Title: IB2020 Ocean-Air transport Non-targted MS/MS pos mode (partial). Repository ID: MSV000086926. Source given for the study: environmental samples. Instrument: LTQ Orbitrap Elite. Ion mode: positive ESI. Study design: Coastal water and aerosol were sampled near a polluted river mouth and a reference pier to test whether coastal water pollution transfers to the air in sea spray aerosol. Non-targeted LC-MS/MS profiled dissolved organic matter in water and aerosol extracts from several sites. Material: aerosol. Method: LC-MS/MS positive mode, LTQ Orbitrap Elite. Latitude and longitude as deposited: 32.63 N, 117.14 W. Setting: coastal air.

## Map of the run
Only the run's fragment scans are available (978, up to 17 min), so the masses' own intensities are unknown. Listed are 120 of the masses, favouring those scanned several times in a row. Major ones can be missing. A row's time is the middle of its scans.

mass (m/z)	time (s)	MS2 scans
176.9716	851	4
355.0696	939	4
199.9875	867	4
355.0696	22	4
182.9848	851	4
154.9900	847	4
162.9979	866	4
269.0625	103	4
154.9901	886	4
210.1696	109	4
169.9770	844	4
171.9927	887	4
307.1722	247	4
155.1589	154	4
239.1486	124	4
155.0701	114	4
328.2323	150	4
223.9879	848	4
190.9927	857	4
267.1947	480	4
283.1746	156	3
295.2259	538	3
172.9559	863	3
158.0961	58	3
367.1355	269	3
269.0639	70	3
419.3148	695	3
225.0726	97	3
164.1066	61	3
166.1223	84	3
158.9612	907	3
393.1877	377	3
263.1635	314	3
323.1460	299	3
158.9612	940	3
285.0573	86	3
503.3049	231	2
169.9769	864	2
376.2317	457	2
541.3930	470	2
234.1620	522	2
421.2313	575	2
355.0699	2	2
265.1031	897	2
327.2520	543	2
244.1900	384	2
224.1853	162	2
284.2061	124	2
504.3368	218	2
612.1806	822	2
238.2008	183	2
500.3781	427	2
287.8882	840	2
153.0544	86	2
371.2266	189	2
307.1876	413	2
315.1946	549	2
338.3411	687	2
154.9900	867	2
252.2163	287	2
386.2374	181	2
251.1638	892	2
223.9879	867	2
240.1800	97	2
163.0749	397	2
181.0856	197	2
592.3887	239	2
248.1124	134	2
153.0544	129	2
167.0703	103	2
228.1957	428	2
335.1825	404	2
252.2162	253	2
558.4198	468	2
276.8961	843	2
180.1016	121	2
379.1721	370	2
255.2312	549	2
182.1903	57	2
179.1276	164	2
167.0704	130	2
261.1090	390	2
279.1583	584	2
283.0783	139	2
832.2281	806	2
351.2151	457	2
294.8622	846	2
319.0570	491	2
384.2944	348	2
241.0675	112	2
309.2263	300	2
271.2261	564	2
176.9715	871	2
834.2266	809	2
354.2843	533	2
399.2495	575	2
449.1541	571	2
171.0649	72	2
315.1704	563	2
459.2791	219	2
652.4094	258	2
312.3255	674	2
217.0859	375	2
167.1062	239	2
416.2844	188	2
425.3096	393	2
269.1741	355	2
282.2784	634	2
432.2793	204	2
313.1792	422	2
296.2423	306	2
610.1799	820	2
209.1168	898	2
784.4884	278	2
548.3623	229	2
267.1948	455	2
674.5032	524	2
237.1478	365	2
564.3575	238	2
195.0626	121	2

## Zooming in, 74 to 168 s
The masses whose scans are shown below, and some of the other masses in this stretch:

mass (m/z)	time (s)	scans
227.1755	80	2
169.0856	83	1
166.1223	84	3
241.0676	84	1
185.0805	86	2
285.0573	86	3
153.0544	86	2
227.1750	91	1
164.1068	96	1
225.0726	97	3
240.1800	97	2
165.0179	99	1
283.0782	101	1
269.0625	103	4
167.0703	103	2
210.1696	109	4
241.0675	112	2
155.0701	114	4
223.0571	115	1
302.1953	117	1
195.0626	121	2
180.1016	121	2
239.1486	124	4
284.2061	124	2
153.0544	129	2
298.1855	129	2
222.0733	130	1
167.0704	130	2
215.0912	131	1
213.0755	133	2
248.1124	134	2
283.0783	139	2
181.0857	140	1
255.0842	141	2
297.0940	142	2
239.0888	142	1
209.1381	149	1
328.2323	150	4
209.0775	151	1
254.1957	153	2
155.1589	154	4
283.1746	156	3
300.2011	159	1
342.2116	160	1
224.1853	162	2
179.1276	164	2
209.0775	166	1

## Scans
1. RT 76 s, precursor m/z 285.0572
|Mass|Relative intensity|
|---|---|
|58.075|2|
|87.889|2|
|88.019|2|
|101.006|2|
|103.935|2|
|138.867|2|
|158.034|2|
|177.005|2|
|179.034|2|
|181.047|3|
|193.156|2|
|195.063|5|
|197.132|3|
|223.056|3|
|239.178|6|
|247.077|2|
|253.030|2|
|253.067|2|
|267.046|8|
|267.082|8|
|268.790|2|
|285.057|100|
Tentative composition C10H14NaO8+.

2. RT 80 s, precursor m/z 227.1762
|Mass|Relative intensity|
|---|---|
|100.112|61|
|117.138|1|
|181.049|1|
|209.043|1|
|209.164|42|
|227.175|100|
Mass differences fit H2O to 209.164. Fragments with one fitting formula: 100.112 C6H14N+.

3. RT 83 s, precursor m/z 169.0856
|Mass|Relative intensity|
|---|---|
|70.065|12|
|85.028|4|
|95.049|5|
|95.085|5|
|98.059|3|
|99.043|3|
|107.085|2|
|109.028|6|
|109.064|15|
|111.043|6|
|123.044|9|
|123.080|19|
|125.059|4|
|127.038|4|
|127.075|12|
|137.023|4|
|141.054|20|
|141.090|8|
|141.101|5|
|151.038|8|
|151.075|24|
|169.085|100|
Mass differences fit H2O to 151.075, C2H4 to 141.054, CH2O2 to 123.080, C2H4O2 to 109.064. Fragments with one fitting formula: 151.075 C9H11O2+, 141.090 C8H13O2+, 141.054 C7H9O3+, 127.075 C7H11O2+, 127.038 C6H7O3+, 125.059 C7H9O2+, 123.080 C8H11O+, 123.044 C7H7O2+, 111.043 C6H7O2+, 109.064 C7H9O+, 109.028 C6H5O2+, 99.043 C5H7O2+, 98.059 C5H8NO+, 95.085 C7H11+, 95.049 C6H7O+, 85.028 C4H5O2+.

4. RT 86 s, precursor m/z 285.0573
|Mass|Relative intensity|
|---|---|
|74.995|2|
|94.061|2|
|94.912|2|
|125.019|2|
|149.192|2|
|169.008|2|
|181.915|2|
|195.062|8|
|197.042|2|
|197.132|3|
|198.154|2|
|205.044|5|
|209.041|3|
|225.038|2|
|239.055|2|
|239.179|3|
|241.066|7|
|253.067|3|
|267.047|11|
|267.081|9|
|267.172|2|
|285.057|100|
Tentative composition C10H14NaO8+.

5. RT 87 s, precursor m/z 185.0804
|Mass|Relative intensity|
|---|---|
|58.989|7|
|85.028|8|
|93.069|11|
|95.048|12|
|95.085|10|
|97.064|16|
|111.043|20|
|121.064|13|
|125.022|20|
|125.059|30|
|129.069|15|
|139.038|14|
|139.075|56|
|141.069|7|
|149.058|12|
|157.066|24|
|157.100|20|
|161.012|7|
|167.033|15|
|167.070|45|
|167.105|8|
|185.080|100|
C9H13O4+; most likely C9H12O4 as [M+H]+. No structure assigned. Confidence 0.83.
Annotated peaks:
- 185.080: precursor
- 167.070: C9H11O3+ loss of H2O
- 139.075: C8H11O2+ loss of CH2O2
- 139.038: C7H7O3+ loss of C2H6O
- 125.059: C7H9O2+ loss of C2H4O2
- 125.022: C6H5O3+ loss of C3H8O
- 121.064: C8H9O+ loss of CH2O2 + H2O
- 111.043: C6H7O2+ loss of C3H6O2
- 97.064: C6H9O+ loss of C3H4O3
- 95.085: C7H11+ loss of C2H2O4
- 95.048: C6H7O+ loss of C3H6O3
- 93.069: C7H9+ loss of C2H4O4
- 85.028: C4H5O2+

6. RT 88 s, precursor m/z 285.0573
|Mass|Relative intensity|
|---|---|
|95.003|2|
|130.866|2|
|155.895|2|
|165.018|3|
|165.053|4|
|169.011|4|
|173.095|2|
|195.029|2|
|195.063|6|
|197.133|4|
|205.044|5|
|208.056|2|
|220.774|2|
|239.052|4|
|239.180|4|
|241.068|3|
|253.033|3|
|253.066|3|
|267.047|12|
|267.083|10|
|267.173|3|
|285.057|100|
[M+H]+ of C16H12O3S, probably COC1=Cc2ccccc2C(=CC(=O)O)c2ccsc21.

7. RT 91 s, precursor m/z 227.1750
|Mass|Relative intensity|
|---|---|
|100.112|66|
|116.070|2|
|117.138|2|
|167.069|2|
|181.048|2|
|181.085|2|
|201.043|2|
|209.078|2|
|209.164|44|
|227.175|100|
C12H23N2O2+; most likely C12H22N2O2 as [M+H]+. No structure assigned. Confidence 0.82.
Annotated peaks:
- 227.175: precursor
- 209.164: C12H21N2O+ loss of H2O
- 100.112: C6H14N+
Chance of each structure for C12H22N2O2 [M+H]+:
- 1,8-diazacyclotetradecane-2,7-dione, O=C1CCCCC(=O)NCCCCCCN1: 37%
- not listed: 63%

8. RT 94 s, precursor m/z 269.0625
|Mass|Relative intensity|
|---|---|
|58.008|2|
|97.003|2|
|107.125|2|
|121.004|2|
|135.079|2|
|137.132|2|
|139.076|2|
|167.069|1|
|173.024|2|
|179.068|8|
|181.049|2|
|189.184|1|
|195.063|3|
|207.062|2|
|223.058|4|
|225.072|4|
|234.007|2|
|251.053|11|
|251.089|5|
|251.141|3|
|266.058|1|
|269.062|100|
Tentative composition C10H14NaO7+.

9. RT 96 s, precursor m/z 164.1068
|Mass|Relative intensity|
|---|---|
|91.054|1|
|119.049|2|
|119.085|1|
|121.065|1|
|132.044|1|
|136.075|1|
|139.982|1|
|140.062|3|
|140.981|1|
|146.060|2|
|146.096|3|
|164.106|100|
C10H14NO+; most likely C10H13NO as [M+H]+. No structure assigned.

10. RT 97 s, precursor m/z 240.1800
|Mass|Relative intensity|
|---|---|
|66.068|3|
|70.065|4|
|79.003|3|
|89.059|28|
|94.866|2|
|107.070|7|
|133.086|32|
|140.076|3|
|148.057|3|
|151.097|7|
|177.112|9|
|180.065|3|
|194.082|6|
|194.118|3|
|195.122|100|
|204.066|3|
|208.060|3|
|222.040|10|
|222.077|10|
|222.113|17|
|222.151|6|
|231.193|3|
Tentatively 3,6,9,12-Tetraoxatetradecan-1-ol, CCOCCOCCOCCOCCO (C10H22O5, [M+NH4]+). Confidence 0.61.
Annotated peaks:
- 195.122: C8H19O5+ loss of C2H7N
- 177.112: C8H17O4+
- 151.097: C6H15O4+ loss of C4H11NO
- 107.070: C4H11O3+
- 89.059: C4H9O2+
Chance of each structure for C10H22O5 [M+NH4]+:
- 3,6,9,12-Tetraoxatetradecan-1-ol, CCOCCOCCOCCOCCO: 61%
- not listed: 39%

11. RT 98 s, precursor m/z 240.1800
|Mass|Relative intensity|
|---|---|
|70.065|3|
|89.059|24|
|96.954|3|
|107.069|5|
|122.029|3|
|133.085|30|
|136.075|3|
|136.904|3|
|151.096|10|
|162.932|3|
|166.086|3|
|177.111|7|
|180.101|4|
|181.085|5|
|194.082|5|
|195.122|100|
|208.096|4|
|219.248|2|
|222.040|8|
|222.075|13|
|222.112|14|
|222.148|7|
Tentatively 3,6,9,12-Tetraoxatetradecan-1-ol, CCOCCOCCOCCOCCO (C10H22O5, [M+NH4]+). Confidence 0.60.
Annotated peaks:
- 195.122: C8H19O5+ loss of C2H7N
- 177.111: C8H17O4+
- 151.096: C6H15O4+ loss of C4H11NO
- 107.069: C4H11O3+
- 89.059: C4H9O2+
Chance of each structure for C10H22O5 [M+NH4]+:
- 3,6,9,12-Tetraoxatetradecan-1-ol, CCOCCOCCOCCOCCO: 60%
- not listed: 40%

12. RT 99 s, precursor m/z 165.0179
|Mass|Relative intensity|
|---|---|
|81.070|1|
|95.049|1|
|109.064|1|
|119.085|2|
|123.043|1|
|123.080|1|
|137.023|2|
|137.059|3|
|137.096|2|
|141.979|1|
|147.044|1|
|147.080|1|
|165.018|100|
Tentative composition C8H5O4+. May be an in-source fragment.

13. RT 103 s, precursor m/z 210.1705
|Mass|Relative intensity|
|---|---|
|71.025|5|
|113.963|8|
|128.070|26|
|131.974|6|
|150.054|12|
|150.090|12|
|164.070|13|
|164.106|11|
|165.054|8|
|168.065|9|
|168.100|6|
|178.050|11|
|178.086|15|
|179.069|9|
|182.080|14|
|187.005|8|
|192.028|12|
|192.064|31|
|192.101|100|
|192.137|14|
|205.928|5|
Unassigned.

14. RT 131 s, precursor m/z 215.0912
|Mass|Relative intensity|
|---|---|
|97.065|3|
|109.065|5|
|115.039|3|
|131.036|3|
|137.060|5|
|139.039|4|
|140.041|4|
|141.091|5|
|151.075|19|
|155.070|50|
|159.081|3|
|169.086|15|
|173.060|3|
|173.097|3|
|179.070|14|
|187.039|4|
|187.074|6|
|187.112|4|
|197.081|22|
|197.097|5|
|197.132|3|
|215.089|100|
Mass differences fit H2O to 197.081, CH2O2 to 169.086, C2H4O2 to 155.070, CH2O2 + H2O to 151.075. Ranked ion formulas (unconfirmed): C10H15O5+, score 0.91. Top candidate: [M+H]+ of C10H14O5. If C10H15O5+: assigned ions: 197.081 C10H13O4+, 179.070 C10H11O3+, 169.086 C9H13O3+, 155.070 C8H11O3+, 151.075 C9H11O2+, 141.091 C8H13O2+, 139.039 C7H7O3+, 137.060 C8H9O2+, 115.039 C5H7O3+, 109.065 C7H9O+, 97.065 C6H9O+.

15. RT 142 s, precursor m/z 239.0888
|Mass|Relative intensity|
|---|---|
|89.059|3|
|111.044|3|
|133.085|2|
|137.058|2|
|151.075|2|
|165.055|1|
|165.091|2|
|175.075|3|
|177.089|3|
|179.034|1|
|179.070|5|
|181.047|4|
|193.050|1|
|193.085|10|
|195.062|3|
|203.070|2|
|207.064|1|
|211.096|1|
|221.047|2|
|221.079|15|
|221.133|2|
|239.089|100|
Tentative composition C10H16NaO5+. This scan alone may not settle the call.

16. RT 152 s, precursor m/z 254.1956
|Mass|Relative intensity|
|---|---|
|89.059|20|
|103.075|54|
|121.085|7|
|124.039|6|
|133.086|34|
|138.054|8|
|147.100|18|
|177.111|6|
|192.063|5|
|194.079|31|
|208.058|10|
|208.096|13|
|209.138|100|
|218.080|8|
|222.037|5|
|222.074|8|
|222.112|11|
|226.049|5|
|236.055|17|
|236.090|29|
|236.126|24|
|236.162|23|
C11H28NO5+; most likely C11H24O5 as [M+NH4]+. No structure assigned. Confidence 0.80. Likely class: Organooxygen compounds.
Annotated peaks:
- 209.138: C9H21O5+ loss of C2H7N
- 177.111: C8H17O4+
- 133.086: C6H13O3+
- 121.085: C5H13O3+
- 103.075: C5H11O2+
- 89.059: C4H9O2+
Chance of each structure for C11H24O5 [M+NH4]+:
- 1-[2-[2-(2-ethoxyethoxy)ethoxy]ethoxy]-2-methoxyethane, CCOCCOCCOCCOCCOC: 15%
- not listed: 85%

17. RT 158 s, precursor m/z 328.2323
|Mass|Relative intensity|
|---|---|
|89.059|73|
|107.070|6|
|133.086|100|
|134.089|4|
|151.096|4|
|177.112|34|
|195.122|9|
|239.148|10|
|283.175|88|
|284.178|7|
C14H34NO7+; most likely C14H30O7 as [M+NH4]+. No structure assigned. Confidence 0.90. Likely class: Organooxygen compounds.
Annotated peaks:
- 283.175: C12H27O7+ loss of C2H7N
- 239.148: C10H23O6+ loss of C4H11NO
- 195.122: C8H19O5+
- 177.112: C8H17O4+
- 151.096: C6H15O4+
- 133.086: C6H13O3+
- 107.070: C4H11O3+
- 89.059: C4H9O2+
Chance of each structure for C14H30O7 [M+NH4]+:
- CCOCCOCCOCCOCCOCCOCCO: 61%
- not listed: 39%

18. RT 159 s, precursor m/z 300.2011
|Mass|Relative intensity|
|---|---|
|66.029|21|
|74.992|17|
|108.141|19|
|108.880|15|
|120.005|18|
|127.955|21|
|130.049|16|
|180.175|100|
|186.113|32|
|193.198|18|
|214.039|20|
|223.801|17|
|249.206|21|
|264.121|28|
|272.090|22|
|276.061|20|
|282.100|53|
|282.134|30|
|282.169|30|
Tentative composition C12H30NO7+. This scan alone may not settle the call.

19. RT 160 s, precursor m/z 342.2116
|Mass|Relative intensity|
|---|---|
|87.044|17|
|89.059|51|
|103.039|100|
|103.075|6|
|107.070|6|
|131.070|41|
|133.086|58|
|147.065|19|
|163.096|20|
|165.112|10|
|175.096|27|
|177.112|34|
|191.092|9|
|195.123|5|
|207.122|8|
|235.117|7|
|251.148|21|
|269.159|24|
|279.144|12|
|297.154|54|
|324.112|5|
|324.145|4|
[M+NH4]+ of C14H28O8; a weak lead is CCOC(=O)COCCOCCOCCOCCOCCO or something close to it. Confidence 0.51.
Annotated peaks:
- 297.154: C12H25O8+ loss of C2H7N
- 279.144: C12H23O7+
- 269.159: C11H25O7+ loss of C3H7NO
- 251.148: C11H23O6+ loss of C3H9NO2
- 207.122: C9H19O5+
- 195.123: C8H19O5+
- 177.112: C8H17O4+
- 175.096: C8H15O4+
- 165.112: C7H17O4+
- 163.096: C7H15O4+
- 147.065: C6H11O4+
- 133.086: C6H13O3+
- 131.070: C6H11O3+
- 107.070: C4H11O3+
- 103.075: C5H11O2+
- 103.039: C4H7O3+
- 89.059: C4H9O2+
- 87.044: C4H7O2+
Chance of each structure for C14H28O8 [M+NH4]+:
- CCOC(=O)COCCOCCOCCOCCOCCO: 42%
- not listed: 58%

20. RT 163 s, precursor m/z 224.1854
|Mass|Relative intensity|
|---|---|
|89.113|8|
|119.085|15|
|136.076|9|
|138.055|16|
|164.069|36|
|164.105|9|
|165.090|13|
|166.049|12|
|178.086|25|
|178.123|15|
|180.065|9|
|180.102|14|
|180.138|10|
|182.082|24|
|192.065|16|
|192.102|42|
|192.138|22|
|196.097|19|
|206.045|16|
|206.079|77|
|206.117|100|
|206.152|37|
No annotation.

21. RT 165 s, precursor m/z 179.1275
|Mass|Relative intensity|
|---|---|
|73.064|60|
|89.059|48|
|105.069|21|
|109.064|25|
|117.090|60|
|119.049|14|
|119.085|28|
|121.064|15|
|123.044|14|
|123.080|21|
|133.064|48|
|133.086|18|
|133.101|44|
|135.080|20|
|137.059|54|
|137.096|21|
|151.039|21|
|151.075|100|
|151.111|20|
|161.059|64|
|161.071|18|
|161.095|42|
Composition C8H19O4+; not identified further.

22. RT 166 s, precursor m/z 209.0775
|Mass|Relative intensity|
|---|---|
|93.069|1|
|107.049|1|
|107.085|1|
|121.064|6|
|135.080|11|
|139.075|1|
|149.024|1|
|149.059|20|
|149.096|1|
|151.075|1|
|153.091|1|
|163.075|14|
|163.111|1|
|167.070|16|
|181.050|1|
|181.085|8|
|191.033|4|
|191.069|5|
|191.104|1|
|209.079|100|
C11H13O4+; most likely C11H12O4 as [M+H]+. No structure assigned. Confidence 0.71.
Annotated peaks:
- 209.079: precursor
- 191.069: C11H11O3+ loss of H2O
- 181.085: C10H13O3+ loss of CO
- 167.070: C9H11O3+ loss of C2H2O
- 163.075: C10H11O2+ loss of CH2O2
- 149.059: C9H9O2+ loss of C2H4O2
- 135.080: C9H11O+ loss of C2H2O3
- 121.064: C8H9O+ loss of C3H4O3
- 107.049: C7H7O+

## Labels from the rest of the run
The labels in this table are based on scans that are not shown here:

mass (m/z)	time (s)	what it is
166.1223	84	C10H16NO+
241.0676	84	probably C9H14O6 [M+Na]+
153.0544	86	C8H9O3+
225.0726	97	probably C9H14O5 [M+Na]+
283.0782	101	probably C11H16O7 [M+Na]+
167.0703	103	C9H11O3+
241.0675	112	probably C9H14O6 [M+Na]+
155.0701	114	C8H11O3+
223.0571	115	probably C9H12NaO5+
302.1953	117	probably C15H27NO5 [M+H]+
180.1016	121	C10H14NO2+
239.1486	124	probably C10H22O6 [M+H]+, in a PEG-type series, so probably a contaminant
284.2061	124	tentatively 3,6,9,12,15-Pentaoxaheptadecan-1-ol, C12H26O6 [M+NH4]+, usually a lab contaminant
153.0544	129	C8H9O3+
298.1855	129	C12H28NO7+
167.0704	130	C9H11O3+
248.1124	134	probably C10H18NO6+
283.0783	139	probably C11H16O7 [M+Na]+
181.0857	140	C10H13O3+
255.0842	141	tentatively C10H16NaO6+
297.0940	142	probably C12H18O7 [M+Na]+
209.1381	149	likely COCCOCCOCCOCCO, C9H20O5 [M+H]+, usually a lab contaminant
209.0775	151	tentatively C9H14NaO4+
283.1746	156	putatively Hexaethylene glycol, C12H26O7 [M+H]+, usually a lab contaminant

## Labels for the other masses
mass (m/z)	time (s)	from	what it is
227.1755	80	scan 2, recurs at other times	unknown (perhaps background, or a peak's tail)
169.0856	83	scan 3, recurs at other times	unknown (perhaps background, or a peak's tail)
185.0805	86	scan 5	probably C9H12O4 [M+H]+
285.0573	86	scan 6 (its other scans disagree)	likely COC1=Cc2ccccc2C(=CC(=O)O)c2ccsc21, C16H12O3S [M+H]+
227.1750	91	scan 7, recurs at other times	probably C12H22N2O2 [M+H]+ (perhaps background, or a peak's tail)
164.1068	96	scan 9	probably C10H13NO [M+H]+
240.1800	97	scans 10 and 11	tentatively 3,6,9,12-Tetraoxatetradecan-1-ol, C10H22O5 [M+NH4]+, usually a lab contaminant
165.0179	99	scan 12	tentatively C8H5O4+
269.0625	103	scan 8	tentatively C10H14NaO7+
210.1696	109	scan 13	unknown
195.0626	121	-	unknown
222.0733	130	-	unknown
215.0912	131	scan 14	unknown
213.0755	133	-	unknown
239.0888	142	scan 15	tentatively C10H16NaO5+
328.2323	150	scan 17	probably C14H30O7 [M+NH4]+, in a PEG-type series, so probably a contaminant
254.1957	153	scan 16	probably C11H24O5 [M+NH4]+
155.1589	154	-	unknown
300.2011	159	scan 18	tentatively C12H30NO7+
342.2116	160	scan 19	tentatively CCOC(=O)COCCOCCOCCOCCOCCO or an isomer, C14H28O8 [M+NH4]+, usually a lab contaminant
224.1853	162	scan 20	unknown
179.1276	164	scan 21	probably C8H19O4+
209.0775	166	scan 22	probably C11H12O4 [M+H]+